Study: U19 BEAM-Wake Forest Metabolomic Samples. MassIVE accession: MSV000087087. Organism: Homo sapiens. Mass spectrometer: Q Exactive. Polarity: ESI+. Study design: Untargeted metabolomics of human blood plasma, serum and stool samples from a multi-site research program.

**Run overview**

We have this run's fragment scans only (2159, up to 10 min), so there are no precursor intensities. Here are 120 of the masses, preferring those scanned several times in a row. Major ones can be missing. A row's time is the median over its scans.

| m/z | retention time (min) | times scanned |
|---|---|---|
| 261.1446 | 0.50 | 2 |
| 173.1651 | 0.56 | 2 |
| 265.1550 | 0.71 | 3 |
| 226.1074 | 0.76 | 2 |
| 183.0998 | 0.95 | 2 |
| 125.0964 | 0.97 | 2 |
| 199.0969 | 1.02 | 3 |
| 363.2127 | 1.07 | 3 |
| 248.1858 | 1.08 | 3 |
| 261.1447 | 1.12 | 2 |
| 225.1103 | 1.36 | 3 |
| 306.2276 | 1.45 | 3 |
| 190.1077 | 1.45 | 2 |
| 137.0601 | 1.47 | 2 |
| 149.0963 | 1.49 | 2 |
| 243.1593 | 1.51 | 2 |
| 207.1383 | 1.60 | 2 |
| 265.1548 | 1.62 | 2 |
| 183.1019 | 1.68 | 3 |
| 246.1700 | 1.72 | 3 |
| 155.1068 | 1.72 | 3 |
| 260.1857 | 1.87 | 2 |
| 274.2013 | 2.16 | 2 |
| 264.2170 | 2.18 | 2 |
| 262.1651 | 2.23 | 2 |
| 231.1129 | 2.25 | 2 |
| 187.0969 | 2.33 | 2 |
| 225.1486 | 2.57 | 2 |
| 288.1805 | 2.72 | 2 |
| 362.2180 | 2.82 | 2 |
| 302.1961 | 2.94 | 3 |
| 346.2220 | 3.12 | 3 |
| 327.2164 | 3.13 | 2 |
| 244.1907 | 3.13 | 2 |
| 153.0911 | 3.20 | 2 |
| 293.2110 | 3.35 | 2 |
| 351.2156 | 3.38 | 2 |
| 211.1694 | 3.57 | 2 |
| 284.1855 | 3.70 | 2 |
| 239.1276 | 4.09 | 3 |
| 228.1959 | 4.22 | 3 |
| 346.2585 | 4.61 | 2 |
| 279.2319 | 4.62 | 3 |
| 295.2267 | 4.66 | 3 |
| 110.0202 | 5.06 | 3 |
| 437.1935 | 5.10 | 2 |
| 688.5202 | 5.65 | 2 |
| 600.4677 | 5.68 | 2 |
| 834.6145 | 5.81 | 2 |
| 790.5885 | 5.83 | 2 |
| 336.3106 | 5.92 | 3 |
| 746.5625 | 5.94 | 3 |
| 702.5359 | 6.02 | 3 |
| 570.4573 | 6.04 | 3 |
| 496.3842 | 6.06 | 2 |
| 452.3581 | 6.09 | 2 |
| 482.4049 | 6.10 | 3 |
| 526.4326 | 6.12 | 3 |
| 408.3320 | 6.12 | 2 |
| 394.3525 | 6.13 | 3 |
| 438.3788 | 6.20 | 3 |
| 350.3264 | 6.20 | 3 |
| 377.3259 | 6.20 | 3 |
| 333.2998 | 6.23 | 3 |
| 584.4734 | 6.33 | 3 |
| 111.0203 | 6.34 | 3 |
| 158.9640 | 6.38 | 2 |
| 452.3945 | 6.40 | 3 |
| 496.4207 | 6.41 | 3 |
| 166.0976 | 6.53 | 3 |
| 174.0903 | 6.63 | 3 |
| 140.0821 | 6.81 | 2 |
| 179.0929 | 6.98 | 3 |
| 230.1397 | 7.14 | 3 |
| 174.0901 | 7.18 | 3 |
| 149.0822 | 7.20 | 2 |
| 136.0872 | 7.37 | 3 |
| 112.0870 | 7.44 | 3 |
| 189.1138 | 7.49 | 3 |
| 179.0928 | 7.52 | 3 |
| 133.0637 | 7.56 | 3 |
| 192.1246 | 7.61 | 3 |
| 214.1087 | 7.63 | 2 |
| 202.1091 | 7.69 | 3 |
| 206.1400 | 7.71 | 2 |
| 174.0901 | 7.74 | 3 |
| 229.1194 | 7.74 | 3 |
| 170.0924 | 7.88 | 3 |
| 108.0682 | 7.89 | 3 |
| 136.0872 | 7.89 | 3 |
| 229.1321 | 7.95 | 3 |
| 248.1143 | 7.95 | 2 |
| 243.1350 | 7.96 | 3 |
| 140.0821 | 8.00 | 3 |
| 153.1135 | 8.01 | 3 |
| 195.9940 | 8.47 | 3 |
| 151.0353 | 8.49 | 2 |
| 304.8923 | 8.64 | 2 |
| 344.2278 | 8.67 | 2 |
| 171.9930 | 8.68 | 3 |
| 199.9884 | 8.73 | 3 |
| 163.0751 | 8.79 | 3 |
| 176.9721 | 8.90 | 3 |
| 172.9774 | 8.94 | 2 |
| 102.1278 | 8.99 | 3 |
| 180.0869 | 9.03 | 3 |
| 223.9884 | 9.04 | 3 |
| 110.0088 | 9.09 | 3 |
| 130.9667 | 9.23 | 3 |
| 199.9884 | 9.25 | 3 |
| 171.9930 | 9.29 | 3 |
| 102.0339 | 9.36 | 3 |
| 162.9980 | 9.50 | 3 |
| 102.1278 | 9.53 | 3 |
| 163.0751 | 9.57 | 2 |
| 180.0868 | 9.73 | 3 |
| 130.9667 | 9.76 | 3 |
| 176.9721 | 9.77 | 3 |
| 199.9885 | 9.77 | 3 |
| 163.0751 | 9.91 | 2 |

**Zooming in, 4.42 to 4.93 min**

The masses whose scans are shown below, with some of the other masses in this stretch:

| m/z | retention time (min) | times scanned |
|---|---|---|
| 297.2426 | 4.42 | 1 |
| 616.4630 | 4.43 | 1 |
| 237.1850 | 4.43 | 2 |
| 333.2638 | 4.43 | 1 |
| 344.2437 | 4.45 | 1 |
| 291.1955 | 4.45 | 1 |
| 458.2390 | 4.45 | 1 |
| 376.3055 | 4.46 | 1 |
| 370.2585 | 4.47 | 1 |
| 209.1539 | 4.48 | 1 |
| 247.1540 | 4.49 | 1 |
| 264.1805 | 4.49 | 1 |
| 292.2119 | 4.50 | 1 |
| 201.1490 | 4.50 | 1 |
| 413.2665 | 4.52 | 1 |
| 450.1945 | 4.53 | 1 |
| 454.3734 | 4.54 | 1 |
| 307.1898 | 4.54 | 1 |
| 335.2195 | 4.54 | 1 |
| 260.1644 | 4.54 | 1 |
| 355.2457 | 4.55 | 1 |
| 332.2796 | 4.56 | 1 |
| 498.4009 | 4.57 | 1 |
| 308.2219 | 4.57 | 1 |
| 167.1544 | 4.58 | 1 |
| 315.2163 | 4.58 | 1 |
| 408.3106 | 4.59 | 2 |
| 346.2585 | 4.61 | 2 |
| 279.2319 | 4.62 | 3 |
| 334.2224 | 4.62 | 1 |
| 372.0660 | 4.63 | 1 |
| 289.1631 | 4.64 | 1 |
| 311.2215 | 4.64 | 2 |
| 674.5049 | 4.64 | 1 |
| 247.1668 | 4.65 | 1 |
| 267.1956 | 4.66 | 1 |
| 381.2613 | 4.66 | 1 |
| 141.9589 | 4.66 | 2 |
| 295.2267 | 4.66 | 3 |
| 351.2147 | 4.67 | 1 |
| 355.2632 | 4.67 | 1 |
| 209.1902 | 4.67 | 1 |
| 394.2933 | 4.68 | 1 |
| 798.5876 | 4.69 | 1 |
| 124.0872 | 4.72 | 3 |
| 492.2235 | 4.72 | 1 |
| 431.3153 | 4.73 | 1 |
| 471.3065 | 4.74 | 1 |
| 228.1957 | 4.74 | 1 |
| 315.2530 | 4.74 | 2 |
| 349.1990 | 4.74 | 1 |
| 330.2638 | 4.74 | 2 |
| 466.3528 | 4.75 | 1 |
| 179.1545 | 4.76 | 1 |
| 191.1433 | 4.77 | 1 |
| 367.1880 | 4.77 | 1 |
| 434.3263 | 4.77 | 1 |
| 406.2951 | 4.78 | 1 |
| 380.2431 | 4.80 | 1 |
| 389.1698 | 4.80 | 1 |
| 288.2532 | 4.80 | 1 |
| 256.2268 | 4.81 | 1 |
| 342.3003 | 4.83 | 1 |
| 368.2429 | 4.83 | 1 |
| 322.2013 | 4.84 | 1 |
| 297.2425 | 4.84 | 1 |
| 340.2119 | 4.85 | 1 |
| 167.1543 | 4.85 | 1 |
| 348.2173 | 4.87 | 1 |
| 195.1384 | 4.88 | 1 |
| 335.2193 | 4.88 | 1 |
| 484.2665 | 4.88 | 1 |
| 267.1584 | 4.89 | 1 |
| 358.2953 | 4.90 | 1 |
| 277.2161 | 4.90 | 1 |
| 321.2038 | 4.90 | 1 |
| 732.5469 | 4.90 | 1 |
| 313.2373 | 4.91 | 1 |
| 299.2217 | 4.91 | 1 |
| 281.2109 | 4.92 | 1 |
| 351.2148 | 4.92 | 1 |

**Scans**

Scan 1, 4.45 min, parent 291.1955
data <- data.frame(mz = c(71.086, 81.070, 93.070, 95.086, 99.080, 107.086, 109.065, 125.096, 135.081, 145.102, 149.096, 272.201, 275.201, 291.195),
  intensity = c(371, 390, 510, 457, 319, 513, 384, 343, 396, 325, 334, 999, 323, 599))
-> Composition C18H27O3+; not identified further.
Annotated peaks: 71.086: C5H11+ | 81.070: C6H9+ | 93.070: C7H9+ | 95.086: C7H11+ | 99.080: C6H11O+ | 107.086: C8H11+ | 109.065: C7H9O+ | 125.096: C8H13O+ | 135.081: C9H11O+ | 145.102: C11H13+ | 149.096: C10H13O+ | 291.195: C18H27O3+ precursor

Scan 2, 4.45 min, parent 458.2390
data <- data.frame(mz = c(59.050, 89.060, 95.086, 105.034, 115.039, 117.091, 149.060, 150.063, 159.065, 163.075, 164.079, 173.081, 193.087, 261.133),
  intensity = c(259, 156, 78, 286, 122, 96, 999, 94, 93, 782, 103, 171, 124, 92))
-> C22H36NO9+; most likely C22H32O9 as [M+NH4]+. No structure assigned.
Annotated peaks: 59.050: C3H7O+ | 89.060: C4H9O2+ | 95.086: C7H11+ | 105.034: C7H5O+ | 115.039: C5H7O3+ | 117.091: C6H13O2+ | 149.060: C9H9O2+ | 159.065: C7H11O4+ | 163.075: C10H11O2+ | 173.081: C8H13O4+ | 193.087: C11H13O3+ | 261.133: C12H21O6+

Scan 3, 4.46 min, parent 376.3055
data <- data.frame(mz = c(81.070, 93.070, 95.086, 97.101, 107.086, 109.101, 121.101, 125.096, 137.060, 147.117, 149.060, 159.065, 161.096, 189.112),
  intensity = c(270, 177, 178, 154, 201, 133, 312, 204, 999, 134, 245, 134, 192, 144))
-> Ion formula probably C20H42NO5+. A better scan would help confirm this.
Annotated peaks: 81.070: C6H9+ | 93.070: C7H9+ | 95.086: C7H11+ | 97.101: C7H13+ | 107.086: C8H11+ | 109.101: C8H13+ | 121.101: C9H13+ | 125.096: C8H13O+ | 137.060: C8H9O2+ | 147.117: C11H15+ | 149.060: C9H9O2+ | 159.065: C7H11O4+ | 161.096: C11H13O+ | 189.112: C9H17O4+

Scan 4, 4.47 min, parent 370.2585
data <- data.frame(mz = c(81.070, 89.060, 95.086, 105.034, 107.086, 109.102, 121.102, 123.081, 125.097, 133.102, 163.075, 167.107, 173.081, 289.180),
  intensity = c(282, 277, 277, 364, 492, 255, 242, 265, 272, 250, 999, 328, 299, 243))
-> Composition C20H36NO5+; not identified further.
Annotated peaks: 81.070: C6H9+ | 95.086: C7H11+ | 105.034: C7H5O+ | 107.086: C8H11+ | 109.102: C8H13+ | 121.102: C9H13+ | 123.081: C8H11O+ | 125.097: C8H13O+ | 133.102: C10H13+ | 163.075: C10H11O2+ | 167.107: C10H15O2+ | 173.081: C8H13O4+ | 289.180: C18H25O3+

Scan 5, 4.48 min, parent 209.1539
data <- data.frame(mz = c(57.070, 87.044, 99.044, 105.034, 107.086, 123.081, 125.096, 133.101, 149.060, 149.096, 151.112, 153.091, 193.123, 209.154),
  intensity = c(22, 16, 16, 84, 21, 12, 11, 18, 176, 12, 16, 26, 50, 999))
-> C13H21O2+; most likely C13H20O2 as [M+H]+. No structure assigned.
Possible structures for C13H20O2 [M+H]+ (probability): CC(=O)C=CC12OC1(C)CCCC2(C)C: 0.12 | CC1=CC(=O)CC(C)(C)C1C=CC(C)O: 0.06 | none of these: 0.82
Annotated peaks: 57.070: C4H9+ | 87.044: C4H7O2+ | 99.044: C5H7O2+ | 105.034: C7H5O+ | 107.086: C8H11+ | 123.081: C8H11O+ (loss of C5H10O) | 125.096: C8H13O+ (loss of C5H8O) | 133.101: C10H13+ (loss of C3H8O2) | 149.096: C10H13O+ (loss of C3H8O) | 151.112: C10H15O+ (loss of C3H6O) | 153.091: C9H13O2+ (loss of C4H8) | 193.123: C12H17O2+ (loss of CH4) | 209.154: C13H21O2+ precursor

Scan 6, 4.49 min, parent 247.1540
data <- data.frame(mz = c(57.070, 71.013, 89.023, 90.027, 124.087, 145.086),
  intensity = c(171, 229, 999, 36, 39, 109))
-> Tentatively dibutyl (s)-malate, CCCCOC(=O)CC(O)C(=O)OCCCC (C12H22O5, [M+H]+). Class: Hydroxy acids and derivatives.
Possible structures for C12H22O5 [M+H]+ (probability): dibutyl (s)-malate, CCCCOC(=O)CC(O)C(=O)OCCCC: 0.67 | none of these: 0.33
Annotated peaks: 57.070: C4H9+ | 71.013: C3H3O2+ | 89.023: C3H5O3+ | 145.086: C7H13O3+

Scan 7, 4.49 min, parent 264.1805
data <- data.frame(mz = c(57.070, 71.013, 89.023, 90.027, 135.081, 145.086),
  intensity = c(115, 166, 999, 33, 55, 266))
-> Appears at about the same time as scan 6, and together they fit one molecule, C12H22O5, as [M+H]+ there and [M+NH4]+ here. Likely dibutyl (s)-malate, CCCCOC(=O)CC(O)C(=O)OCCCC (C12H22O5, [M+NH4]+).
Possible structures for C12H22O5 [M+NH4]+ (probability): dibutyl (s)-malate, CCCCOC(=O)CC(O)C(=O)OCCCC: 0.73 | none of these: 0.27
Annotated peaks: 57.070: C4H9+ (piece *CCCC) | 71.013: C3H3O2+ | 89.023: C3H5O3+ | 135.081: C9H11O+ | 145.086: C7H13O3+

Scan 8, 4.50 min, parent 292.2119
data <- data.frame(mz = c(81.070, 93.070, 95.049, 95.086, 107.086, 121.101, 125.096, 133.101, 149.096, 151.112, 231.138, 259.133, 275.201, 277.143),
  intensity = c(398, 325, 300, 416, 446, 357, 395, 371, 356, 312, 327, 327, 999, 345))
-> Low-mass fragments fit 81.070 C6H9+.

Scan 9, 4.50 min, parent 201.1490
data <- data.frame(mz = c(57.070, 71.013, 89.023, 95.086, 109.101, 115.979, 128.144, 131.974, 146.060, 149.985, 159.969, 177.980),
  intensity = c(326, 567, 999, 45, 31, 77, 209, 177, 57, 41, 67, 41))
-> C11H21O3+; most likely C11H20O3 as [M+H]+. No structure assigned.
Possible structures for C11H20O3 [M+H]+ (probability): octyl 3-oxopropanoate, CCCCCCCCOC(=O)CC=O: 0.16 | none of these: 0.84
Annotated peaks: 57.070: C4H9+ | 71.013: C3H3O2+ | 89.023: C3H5O3+ | 95.086: C7H11+

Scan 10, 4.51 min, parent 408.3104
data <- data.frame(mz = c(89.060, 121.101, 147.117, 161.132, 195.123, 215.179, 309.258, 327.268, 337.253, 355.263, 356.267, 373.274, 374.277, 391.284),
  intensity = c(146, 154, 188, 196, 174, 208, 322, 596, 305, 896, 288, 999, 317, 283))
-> Tentatively 12-Ketolithocholic acid, CC(CCC(=O)O)C1CCC2C3CCC4CC(O)CCC4(C)C3CC(=O)C12C (C24H38O4, [M+NH4]+).
Possible structures for C24H38O4 [M+NH4]+ (probability): 12-Ketolithocholic acid, CC(CCC(=O)O)C1CCC2C3CCC4CC(O)CCC4(C)C3CC(=O)C12C: 0.56 | 7beta-Hydroxy-12-oxo-5beta-cholan-24-oic Acid, CC(CCC(=O)O)C1CCC2C3C(O)CC4CCCCC4(C)C3CC(=O)C12C: 0.07 | 3a,7k-chenodeoxy-cholic-acid, CC(CCC(=O)O)C1CCC2C3C(=O)CC4CC(O)CCC4(C)C3CCC12C: 0.06 | none of these: 0.31
Annotated peaks: 121.101: C9H13+ | 147.117: C11H15+ | 161.132: C12H17+ | 215.179: C16H23+ | 309.258: C23H33+ | 327.268: C23H35O+ | 337.253: C24H33O+ | 355.263: C24H35O2+ (loss of 2 H2O + NH3) | 373.274: C24H37O3+ (loss of H2O + NH3) | 391.284: C24H39O4+ (loss of NH3)

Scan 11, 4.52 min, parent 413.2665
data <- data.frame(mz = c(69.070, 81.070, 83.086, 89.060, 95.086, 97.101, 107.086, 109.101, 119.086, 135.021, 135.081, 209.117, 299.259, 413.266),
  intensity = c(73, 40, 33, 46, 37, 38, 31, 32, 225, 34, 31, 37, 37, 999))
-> Comes out with scan 10, and together they fit one molecule, C24H38O4, as [M+NH4]+ there and [M+Na]+ here. That would make the ion C24H38NaO4+.
Possible structures for C24H38O4 [M+Na]+ (probability): antroquinonol, COC1=C(OC)C(O)C(CC=C(C)CCC=C(C)CCC=C(C)C)C(C)C1=O: 0.06 | CCCC=CC=CC=CCCCCCCCC1(C)CC2(C)OC(=O)CC2OO1: 0.04 | none of these: 0.90
Annotated peaks: 69.070: C5H9+ | 81.070: C6H9+ | 83.086: C6H11+ | 95.086: C7H11+ | 97.101: C7H13+ | 107.086: C8H11+ | 109.101: C8H13+ | 119.086: C9H11+ | 135.081: C9H11O+ | 209.117: C12H17O3+ | 299.259: C18H35O3+ | 413.266: C24H38NaO4+ precursor

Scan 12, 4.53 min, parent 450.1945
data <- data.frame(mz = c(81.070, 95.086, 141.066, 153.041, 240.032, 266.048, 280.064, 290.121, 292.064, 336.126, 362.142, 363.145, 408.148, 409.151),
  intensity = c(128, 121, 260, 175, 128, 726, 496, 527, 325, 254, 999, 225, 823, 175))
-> Ion formula probably C23H32NO6S+.
Annotated peaks: 81.070: C6H9+ | 95.086: C7H11+ | 240.032: C10H10NO4S+ | 266.048: C12H12NO4S+ | 280.064: C13H14NO4S+ | 290.121: C16H20NO2S+ | 292.064: C14H14NO4S+ | 336.126: C17H22NO4S+ | 362.142: C19H24NO4S+ (loss of C4H8O2) | 408.148: C20H26NO6S+ (loss of C3H6)

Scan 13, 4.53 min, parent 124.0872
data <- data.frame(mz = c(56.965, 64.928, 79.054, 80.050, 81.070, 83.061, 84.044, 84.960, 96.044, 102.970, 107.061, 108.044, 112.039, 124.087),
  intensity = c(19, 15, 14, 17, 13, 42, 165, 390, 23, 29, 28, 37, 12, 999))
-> Ion formula probably C6H10N3+. The call may need more than this one scan.

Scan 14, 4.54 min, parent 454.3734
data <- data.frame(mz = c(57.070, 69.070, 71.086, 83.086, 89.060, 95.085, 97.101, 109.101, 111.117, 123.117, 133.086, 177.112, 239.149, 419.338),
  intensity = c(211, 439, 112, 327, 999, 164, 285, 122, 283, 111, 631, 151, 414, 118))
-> C23H52NO7+; most likely C23H48O7 as [M+NH4]+. No structure assigned.
Annotated peaks: 57.070: C4H9+ | 69.070: C5H9+ | 71.086: C5H11+ | 83.086: C6H11+ | 89.060: C4H9O2+ | 95.085: C7H11+ | 97.101: C7H13+ | 109.101: C8H13+ | 111.117: C8H15+ | 123.117: C9H15+ | 133.086: C6H13O3+ | 177.112: C8H17O4+ | 239.149: C10H23O6+ | 419.338: C23H47O6+ (loss of H2O + NH3)

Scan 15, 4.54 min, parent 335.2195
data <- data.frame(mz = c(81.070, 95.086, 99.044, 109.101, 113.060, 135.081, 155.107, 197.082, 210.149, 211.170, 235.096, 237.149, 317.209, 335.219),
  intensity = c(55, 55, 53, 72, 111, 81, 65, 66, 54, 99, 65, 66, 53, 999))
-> Ion formula probably C18H32NaO4+.
Annotated peaks: 81.070: C6H9+ | 95.086: C7H11+ | 99.044: C5H7O2+ | 109.101: C8H13+ | 113.060: C6H9O2+ | 135.081: C9H11O+ | 155.107: C9H15O2+ | 211.170: C13H23O2+ | 237.149: C14H21O3+ | 317.209: C18H30NaO3+ (loss of H2O) | 335.219: C18H32NaO4+ precursor

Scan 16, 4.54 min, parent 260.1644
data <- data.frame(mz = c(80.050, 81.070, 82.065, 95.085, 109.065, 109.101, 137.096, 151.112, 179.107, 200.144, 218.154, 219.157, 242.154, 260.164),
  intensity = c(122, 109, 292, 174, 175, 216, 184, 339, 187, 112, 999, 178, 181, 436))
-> Composition C16H22NO2+; not identified further.
Annotated peaks: 80.050: C5H6N+ | 81.070: C6H9+ | 82.065: C5H8N+ | 95.085: C7H11+ | 109.065: C7H9O+ | 109.101: C8H13+ | 137.096: C9H13O+ | 151.112: C10H15O+ | 179.107: C11H15O2+ (loss of C5H7N) | 200.144: C14H18N+ (loss of C2H4O2) | 218.154: C14H20NO+ (loss of C2H2O) | 242.154: C16H20NO+ (loss of H2O) | 260.164: C16H22NO2+ precursor

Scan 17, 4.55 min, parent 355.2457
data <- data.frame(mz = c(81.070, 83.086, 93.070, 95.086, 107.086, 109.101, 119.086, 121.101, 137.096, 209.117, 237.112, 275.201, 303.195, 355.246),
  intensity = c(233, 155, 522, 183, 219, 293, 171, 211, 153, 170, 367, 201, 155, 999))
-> Ion formula probably C18H36NaO5+. Another ion of the same compound would help confirm this.
Annotated peaks: 81.070: C6H9+ | 83.086: C6H11+ | 93.070: C7H9+ | 95.086: C7H11+ | 107.086: C8H11+ | 109.101: C8H13+ | 119.086: C9H11+ | 121.101: C9H13+ | 137.096: C9H13O+ | 355.246: C18H36NaO5+ precursor

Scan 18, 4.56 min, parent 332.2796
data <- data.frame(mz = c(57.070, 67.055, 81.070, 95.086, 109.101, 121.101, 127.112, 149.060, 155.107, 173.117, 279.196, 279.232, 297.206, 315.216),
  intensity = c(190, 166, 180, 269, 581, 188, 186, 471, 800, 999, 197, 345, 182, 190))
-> A weak lead: FA 18:1;O2, C18H34O4, [M+NH4]+.
Annotated peaks: 57.070: C4H9+ | 67.055: C5H7+ | 81.070: C6H9+ | 95.086: C7H11+ | 109.101: C8H13+ | 121.101: C9H13+ | 127.112: C8H15O+ | 155.107: C9H15O2+ | 173.117: C9H17O3+ | 279.232: C18H31O2+ (loss of 2 H2O + NH3)

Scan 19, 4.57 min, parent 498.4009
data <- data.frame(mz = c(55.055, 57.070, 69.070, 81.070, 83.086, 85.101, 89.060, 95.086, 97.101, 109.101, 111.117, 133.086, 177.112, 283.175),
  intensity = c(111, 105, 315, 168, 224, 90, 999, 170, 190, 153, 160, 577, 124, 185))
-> C25H56NO8+; most likely C25H52O8 as [M+NH4]+. No structure assigned.
Possible structures for C25H52O8 [M+NH4]+ (probability): CCCCCCCCCCCOCCOCCOCCOCCOCCOCCOCCO: 0.10 | CCCCCCCCCC(C)OCCOCCOCCOCCOCCOCCOCCO (in silico): 0.03 | none of these: 0.87
Annotated peaks: 55.055: C4H7+ | 57.070: C4H9+ | 69.070: C5H9+ | 81.070: C6H9+ | 83.086: C6H11+ | 85.101: C6H13+ | 89.060: C4H9O2+ | 95.086: C7H11+ | 97.101: C7H13+ | 109.101: C8H13+ | 111.117: C8H15+ | 133.086: C6H13O3+ | 177.112: C8H17O4+ | 283.175: C12H27O7+

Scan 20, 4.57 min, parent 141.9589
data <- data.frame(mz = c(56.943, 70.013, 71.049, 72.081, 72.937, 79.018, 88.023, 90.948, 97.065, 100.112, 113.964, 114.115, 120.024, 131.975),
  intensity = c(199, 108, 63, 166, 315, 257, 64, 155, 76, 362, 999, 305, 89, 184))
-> Reads as iron adduct ion (FeC3H4NO2+).

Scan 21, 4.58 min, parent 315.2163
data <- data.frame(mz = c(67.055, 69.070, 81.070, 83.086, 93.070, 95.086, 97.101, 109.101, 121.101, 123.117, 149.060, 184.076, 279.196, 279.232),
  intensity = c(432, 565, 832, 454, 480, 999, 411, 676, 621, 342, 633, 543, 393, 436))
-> Precursor loses 2 H2O to 279.196. Low-mass fragments fit 123.117 C9H15+, 121.101 C9H13+, 109.101 C8H13+, 97.101 C7H13+, 95.086 C7H11+, 93.070 C7H9+, 83.086 C6H11+, 81.070 C6H9+, 69.070 C5H9+, 67.055 C5H7+.

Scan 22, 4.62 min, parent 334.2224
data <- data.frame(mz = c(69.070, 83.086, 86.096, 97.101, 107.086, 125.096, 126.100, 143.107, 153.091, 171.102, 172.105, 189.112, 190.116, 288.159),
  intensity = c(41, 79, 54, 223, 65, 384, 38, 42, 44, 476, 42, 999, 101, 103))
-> C16H32NO6+; most likely C16H28O6 as [M+NH4]+. No structure assigned.
Possible structures for C16H28O6 [M+NH4]+ (probability): 9-(hexanoyloxymethoxy)-9-oxononanoic acid, CCCCCC(=O)OCOC(=O)CCCCCCCC(=O)O: 0.29 | none of these: 0.71
Annotated peaks: 69.070: C5H9+ | 83.086: C6H11+ | 97.101: C7H13+ | 107.086: C8H11+ | 125.096: C8H13O+ | 143.107: C8H15O2+ | 153.091: C9H13O2+ | 171.102: C9H15O3+ | 189.112: C9H17O4+

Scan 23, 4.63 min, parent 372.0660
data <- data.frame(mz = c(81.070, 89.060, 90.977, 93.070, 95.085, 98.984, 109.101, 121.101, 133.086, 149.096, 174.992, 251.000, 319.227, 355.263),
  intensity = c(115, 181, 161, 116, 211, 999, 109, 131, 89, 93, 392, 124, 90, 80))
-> Reads as inorganic or metal-containing ion. A better scan would help confirm this.

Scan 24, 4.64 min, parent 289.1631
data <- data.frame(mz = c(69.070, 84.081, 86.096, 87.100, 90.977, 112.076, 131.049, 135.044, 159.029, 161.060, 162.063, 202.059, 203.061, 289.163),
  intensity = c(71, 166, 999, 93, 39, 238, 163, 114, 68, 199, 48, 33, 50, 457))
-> C17H22NO3+; most likely C17H21NO3 as [M+H]+. No structure assigned. The selected precursor is its M+1 isotope peak.

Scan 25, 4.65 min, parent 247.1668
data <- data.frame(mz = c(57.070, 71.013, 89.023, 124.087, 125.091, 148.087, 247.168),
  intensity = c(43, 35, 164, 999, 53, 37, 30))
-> Ion formula probably C12H19N6+. The call may need more than this one scan.
Annotated peaks: 57.070: C4H9+ | 124.087: C6H10N3+ | 247.168: C12H19N6+ precursor

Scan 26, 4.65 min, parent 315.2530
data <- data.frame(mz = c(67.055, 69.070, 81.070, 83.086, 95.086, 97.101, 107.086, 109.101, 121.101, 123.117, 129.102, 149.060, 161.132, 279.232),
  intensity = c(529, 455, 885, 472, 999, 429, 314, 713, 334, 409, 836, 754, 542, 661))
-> Precursor loses 2 H2O to 279.232. Low-mass fragments fit 123.117 C9H15+, 109.101 C8H13+, 107.086 C8H11+, 97.101 C7H13+, 95.086 C7H11+, 83.086 C6H11+, 81.070 C6H9+, 69.070 C5H9+, 67.055 C5H7+.

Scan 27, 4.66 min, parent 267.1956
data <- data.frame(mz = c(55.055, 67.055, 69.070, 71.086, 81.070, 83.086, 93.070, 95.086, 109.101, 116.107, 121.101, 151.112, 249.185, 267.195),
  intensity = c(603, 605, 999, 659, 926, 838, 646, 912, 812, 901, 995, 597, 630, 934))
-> C16H27O3+; most likely C16H26O3 as [M+H]+. No structure assigned.
Annotated peaks: 55.055: C4H7+ | 67.055: C5H7+ | 69.070: C5H9+ | 71.086: C5H11+ | 81.070: C6H9+ | 83.086: C6H11+ | 93.070: C7H9+ | 95.086: C7H11+ | 109.101: C8H13+ | 121.101: C9H13+ | 151.112: C10H15O+ | 249.185: C16H25O2+ (loss of H2O) | 267.195: C16H27O3+ precursor

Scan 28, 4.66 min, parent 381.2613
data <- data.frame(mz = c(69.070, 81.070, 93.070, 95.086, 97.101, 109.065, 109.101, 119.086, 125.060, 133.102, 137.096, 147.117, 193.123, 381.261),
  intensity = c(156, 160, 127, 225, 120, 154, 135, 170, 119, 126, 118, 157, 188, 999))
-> Low-mass fragments fit 147.117 C11H15+, 137.096 C9H13O+, 133.102 C10H13+, 125.060 C7H9O2+, 119.086 C9H11+, 109.101 C8H13+, 109.065 C7H9O+, 97.101 C7H13+, 95.086 C7H11+, 93.070 C7H9+, 81.070 C6H9+, 69.070 C5H9+. Tentative formulas, best first: C20H38NaO5+, score 0.12.

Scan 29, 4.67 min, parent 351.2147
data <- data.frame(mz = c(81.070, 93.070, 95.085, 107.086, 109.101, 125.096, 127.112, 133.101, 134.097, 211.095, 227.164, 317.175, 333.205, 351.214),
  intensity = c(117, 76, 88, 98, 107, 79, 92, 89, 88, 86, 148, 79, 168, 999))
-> Ion formula probably C18H32NaO5+. Another ion of the same compound would help confirm this.
Annotated peaks: 81.070: C6H9+ | 93.070: C7H9+ | 95.085: C7H11+ | 107.086: C8H11+ | 109.101: C8H13+ | 125.096: C8H13O+ | 127.112: C8H15O+ | 133.101: C10H13+ | 211.095: C9H16NaO4+ | 227.164: C13H23O3+ | 333.205: C18H30NaO4+ (loss of H2O) | 351.214: C18H32NaO5+ precursor

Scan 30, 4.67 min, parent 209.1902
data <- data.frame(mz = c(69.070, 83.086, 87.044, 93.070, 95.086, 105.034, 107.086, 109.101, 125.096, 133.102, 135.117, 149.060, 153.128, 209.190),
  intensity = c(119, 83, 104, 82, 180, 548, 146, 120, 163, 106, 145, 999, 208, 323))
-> Composition C14H25O+; not identified further.

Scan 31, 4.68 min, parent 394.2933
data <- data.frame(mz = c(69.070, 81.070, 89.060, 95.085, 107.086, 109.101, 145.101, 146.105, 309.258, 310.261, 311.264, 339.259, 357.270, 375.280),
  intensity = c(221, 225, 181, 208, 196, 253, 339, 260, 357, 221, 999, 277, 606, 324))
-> Low-mass fragments fit 145.101 C11H13+, 109.101 C8H13+, 107.086 C8H11+, 95.085 C7H11+, 89.060 C4H9O2+, 81.070 C6H9+, 69.070 C5H9+. Often a marker: 89.060 (polyethylene glycol unit); isomers are possible.

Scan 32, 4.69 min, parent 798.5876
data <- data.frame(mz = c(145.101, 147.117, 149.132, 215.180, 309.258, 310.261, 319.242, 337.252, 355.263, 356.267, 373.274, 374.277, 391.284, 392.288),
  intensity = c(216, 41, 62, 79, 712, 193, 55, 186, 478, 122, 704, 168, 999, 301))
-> Likely 12-Ketolithocholic acid, CC(CCC(=O)O)C1CCC2C3CCC4CC(O)CCC4(C)C3CC(=O)C12C or a close isomer (C24H38O4, [2M+NH4]+). Another ion of the same compound would help confirm this.
Annotated peaks: 145.101: C11H13+ | 147.117: C11H15+ | 149.132: C11H17+ | 215.180: C16H23+ | 309.258: C23H33+ | 319.242: C24H31+ | 337.252: C24H33O+ | 355.263: C24H35O2+ | 373.274: C24H37O3+ | 391.284: C24H39O4+

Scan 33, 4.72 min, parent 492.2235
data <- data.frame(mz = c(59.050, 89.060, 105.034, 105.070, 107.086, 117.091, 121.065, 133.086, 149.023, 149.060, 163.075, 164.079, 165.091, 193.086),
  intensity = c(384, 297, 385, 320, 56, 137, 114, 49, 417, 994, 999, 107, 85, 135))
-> C25H34NO9+; most likely C25H30O9 as [M+NH4]+. No structure assigned.
Annotated peaks: 59.050: C3H7O+ | 89.060: C4H9O2+ | 105.034: C7H5O+ | 105.070: C8H9+ | 107.086: C8H11+ | 117.091: C6H13O2+ | 121.065: C8H9O+ | 133.086: C6H13O3+ | 149.023: C8H5O3+ | 149.060: C9H9O2+ | 163.075: C10H11O2+ | 165.091: C10H13O2+ | 193.086: C11H13O3+

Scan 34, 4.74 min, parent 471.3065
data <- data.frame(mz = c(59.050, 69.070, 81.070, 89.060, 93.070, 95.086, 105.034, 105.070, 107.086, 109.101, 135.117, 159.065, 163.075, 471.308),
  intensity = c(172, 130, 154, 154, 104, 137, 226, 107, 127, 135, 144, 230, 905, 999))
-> C27H44NaO5+; most likely C27H44O5 as [M+Na]+. No structure assigned. Another ion of the same compound would help confirm this.
Annotated peaks: 59.050: C3H7O+ | 69.070: C5H9+ | 81.070: C6H9+ | 93.070: C7H9+ | 95.086: C7H11+ | 105.034: C7H5O+ | 105.070: C8H9+ | 107.086: C8H11+ | 109.101: C8H13+ | 135.117: C10H15+ | 159.065: C7H11O4+ | 163.075: C10H11O2+ | 471.308: C27H44NaO5+ precursor

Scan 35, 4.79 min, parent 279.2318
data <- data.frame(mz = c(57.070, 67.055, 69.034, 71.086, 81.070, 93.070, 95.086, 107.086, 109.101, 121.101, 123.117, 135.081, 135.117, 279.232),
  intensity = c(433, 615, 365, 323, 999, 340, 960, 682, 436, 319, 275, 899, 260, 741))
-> This mass peaks at the same time as that of scan 18, and the two masses fit one molecule, C18H34O4, as [M+NH4]+ there and [M+H-2H2O]+ here. The ion is then C18H31O2+.
Annotated peaks: 57.070: C4H9+ | 67.055: C5H7+ | 69.034: C4H5O+ | 71.086: C5H11+ | 81.070: C6H9+ | 93.070: C7H9+ | 95.086: C7H11+ | 107.086: C8H11+ | 109.101: C8H13+ | 121.101: C9H13+ | 123.117: C9H15+ | 135.081: C9H11O+ | 135.117: C10H15+ | 279.232: C18H31O2+ precursor

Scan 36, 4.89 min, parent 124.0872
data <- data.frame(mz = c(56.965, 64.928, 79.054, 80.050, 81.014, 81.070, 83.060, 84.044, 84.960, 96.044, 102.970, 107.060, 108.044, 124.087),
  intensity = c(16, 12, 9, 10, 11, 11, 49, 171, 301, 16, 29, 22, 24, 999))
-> Ion formula probably C6H10N3+. The call may need more than this one scan.

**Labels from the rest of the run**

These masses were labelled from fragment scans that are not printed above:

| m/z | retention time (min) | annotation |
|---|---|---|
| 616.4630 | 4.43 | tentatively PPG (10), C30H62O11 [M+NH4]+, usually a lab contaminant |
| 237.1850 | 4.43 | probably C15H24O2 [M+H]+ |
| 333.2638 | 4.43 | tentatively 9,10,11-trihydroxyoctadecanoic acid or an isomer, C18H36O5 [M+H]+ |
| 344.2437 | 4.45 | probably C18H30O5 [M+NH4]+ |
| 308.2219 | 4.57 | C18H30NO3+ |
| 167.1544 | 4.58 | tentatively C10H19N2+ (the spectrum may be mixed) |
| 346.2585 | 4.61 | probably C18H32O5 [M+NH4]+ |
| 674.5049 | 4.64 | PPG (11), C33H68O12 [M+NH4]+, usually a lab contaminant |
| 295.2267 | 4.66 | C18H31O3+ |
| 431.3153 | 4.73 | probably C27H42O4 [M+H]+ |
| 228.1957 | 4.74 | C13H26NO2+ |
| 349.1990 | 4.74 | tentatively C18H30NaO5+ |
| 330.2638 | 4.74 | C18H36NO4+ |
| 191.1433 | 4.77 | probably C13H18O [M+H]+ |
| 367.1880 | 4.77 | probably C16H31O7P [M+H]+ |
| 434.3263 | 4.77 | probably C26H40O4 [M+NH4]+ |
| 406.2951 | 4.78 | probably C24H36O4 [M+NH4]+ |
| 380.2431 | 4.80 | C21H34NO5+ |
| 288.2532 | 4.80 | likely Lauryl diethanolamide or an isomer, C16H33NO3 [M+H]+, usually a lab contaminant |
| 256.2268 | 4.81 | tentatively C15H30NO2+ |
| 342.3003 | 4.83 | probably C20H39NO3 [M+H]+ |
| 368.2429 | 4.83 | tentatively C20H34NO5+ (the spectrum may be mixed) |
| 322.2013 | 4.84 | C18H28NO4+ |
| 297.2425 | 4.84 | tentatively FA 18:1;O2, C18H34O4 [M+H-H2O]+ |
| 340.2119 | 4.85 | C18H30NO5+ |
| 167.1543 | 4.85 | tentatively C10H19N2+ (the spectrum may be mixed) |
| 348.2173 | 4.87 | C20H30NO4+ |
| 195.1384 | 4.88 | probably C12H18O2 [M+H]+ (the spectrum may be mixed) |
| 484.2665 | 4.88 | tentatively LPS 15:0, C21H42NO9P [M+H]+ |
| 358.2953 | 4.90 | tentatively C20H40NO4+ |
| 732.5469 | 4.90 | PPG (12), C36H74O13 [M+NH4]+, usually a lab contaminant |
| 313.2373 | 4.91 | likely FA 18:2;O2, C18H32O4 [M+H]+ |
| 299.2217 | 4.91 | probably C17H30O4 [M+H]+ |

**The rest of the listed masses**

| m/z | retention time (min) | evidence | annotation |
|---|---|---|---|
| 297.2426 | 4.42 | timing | probably [M+H-2H2O]+ of the molecule that gives 333.2638 (tentatively 9,10,11-trihydroxyoctadecanoic acid or an isomer) |
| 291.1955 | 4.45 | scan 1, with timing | probably [M+H-2H2O]+ of the molecule that gives 344.2437 (C18H30O5) |
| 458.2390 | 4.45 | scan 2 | probably C22H32O9 [M+NH4]+ |
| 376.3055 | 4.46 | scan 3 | tentatively C20H42NO5+ |
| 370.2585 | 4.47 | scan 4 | C20H36NO5+ |
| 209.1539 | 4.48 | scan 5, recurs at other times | probably C13H20O2 [M+H]+ (perhaps background, or a peak's tail) |
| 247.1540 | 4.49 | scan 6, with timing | probably [M+H]+ of the molecule that gives 264.1805 (likely dibutyl (s)-malate), usually a lab contaminant |
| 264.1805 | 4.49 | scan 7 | likely dibutyl (s)-malate, C12H22O5 [M+NH4]+, usually a lab contaminant |
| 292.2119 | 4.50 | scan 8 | unlabelled |
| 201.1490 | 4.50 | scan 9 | probably C11H20O3 [M+H]+ |
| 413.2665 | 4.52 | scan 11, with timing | probably [M+Na]+ of the molecule that gives 408.3106 (tentatively 12-Ketolithocholic acid) |
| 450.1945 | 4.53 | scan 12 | tentatively C23H32NO6S+ |
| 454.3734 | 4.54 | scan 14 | probably C23H48O7 [M+NH4]+ |
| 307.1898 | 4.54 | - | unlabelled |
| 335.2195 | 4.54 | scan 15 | tentatively C18H32NaO4+ |
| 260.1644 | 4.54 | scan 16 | C16H22NO2+ |
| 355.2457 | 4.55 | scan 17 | tentatively C18H36NaO5+ |
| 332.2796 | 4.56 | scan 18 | tentatively FA 18:1;O2, C18H34O4 [M+NH4]+ |
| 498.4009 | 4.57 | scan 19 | probably C25H52O8 [M+NH4]+ |
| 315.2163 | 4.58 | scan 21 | unlabelled |
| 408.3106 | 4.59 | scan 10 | tentatively 12-Ketolithocholic acid, C24H38O4 [M+NH4]+ |
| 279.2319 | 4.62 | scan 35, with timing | probably [M+H-2H2O]+ of the molecule that gives 332.2796 (tentatively FA 18:1;O2) |
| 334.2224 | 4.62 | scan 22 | probably C16H28O6 [M+NH4]+ |
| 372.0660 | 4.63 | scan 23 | probably an inorganic or metal-containing ion |
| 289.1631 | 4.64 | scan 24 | perhaps an isotope peak of C17H22NO3+ |
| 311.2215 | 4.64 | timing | probably [M+H-H2O]+ of the molecule that gives 346.2585 (C18H32O5) |
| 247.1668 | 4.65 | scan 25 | tentatively C12H19N6+ |
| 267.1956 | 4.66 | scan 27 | probably C16H26O3 [M+H]+ |
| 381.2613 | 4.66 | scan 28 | unlabelled |
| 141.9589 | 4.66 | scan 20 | probably an iron adduct ion |
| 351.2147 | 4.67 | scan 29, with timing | probably [M+Na]+ of the molecule that gives 346.2585 (C18H32O5) |
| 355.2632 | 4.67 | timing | probably [M+H-2H2O]+ of the molecule that gives 798.5876 (likely 12-Ketolithocholic acid or an isomer) |
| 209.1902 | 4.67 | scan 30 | probably C14H25O+ |
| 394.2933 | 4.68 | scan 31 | unlabelled |
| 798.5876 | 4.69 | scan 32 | likely 12-Ketolithocholic acid or an isomer, C24H38O4 [2M+NH4]+ |
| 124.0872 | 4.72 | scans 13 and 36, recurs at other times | tentatively C6H10N3+ (perhaps background, or a peak's tail) |
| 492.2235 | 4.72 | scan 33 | probably C25H30O9 [M+NH4]+ |
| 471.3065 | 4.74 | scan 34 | probably C27H44O5 [M+Na]+ |
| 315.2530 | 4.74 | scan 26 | unlabelled |
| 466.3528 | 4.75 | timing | probably [M+NH4]+ of the molecule that gives 471.3065 (C27H44O5) |
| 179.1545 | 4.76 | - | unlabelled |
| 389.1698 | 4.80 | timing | probably [M+Na]+ of the molecule that gives 367.1880 (C16H31O7P) |
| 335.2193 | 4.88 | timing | probably [M+Na]+ of the molecule that gives 313.2373 (likely FA 18:2;O2) |
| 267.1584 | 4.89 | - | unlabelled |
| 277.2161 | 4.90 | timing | probably [M+H-2H2O]+ of the molecule that gives 313.2373 (likely FA 18:2;O2) |
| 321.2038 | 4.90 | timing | probably [M+Na]+ of the molecule that gives 299.2217 (C17H30O4) |
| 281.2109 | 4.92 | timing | probably [M+H-H2O]+ of the molecule that gives 299.2217 (C17H30O4) |
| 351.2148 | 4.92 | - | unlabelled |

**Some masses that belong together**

- At 4.43 min, 2 masses probably come from one molecule, tentatively 9,10,11-trihydroxyoctadecanoic acid or an isomer (C18H36O5): 333.2638 [M+H]+ and 297.2426 [M+H-2H2O]+.
- At 4.45 min, 2 masses probably come from one molecule, C18H30O5: 344.2437 [M+NH4]+ and 291.1955 [M+H-2H2O]+.
- At 4.49 min, 2 masses probably come from one molecule, likely dibutyl (s)-malate (C12H22O5), usually a lab contaminant: 264.1805 [M+NH4]+ and 247.1540 [M+H]+.
- At 4.56 min, 2 masses probably come from one molecule, tentatively FA 18:1;O2 (C18H34O4): 332.2796 [M+NH4]+ and 279.2319 [M+H-2H2O]+.
- At 4.59 min, 2 masses probably come from one molecule, tentatively 12-Ketolithocholic acid (C24H38O4): 408.3106 [M+NH4]+ and 413.2665 [M+Na]+.
- At 4.61 min, 3 masses probably come from one molecule, C18H32O5: 346.2585 [M+NH4]+, 351.2147 [M+Na]+ and 311.2215 [M+H-H2O]+.
- At 4.69 min, 2 masses probably come from one molecule, likely 12-Ketolithocholic acid or an isomer (C24H38O4): 798.5876 [2M+NH4]+ and 355.2632 [M+H-2H2O]+.
- At 4.74 min, 2 masses probably come from one molecule, C27H44O5: 471.3065 [M+Na]+ and 466.3528 [M+NH4]+.
- At 4.77 min, 2 masses probably come from one molecule, C16H31O7P: 367.1880 [M+H]+ and 389.1698 [M+Na]+.
- At 4.91 min, 3 masses probably come from one molecule, likely FA 18:2;O2 (C18H32O4): 313.2373 [M+H]+, 335.2193 [M+Na]+ and 277.2161 [M+H-2H2O]+.
- At 4.91 min, 3 masses probably come from one molecule, C17H30O4: 299.2217 [M+H]+, 321.2038 [M+Na]+ and 281.2109 [M+H-H2O]+.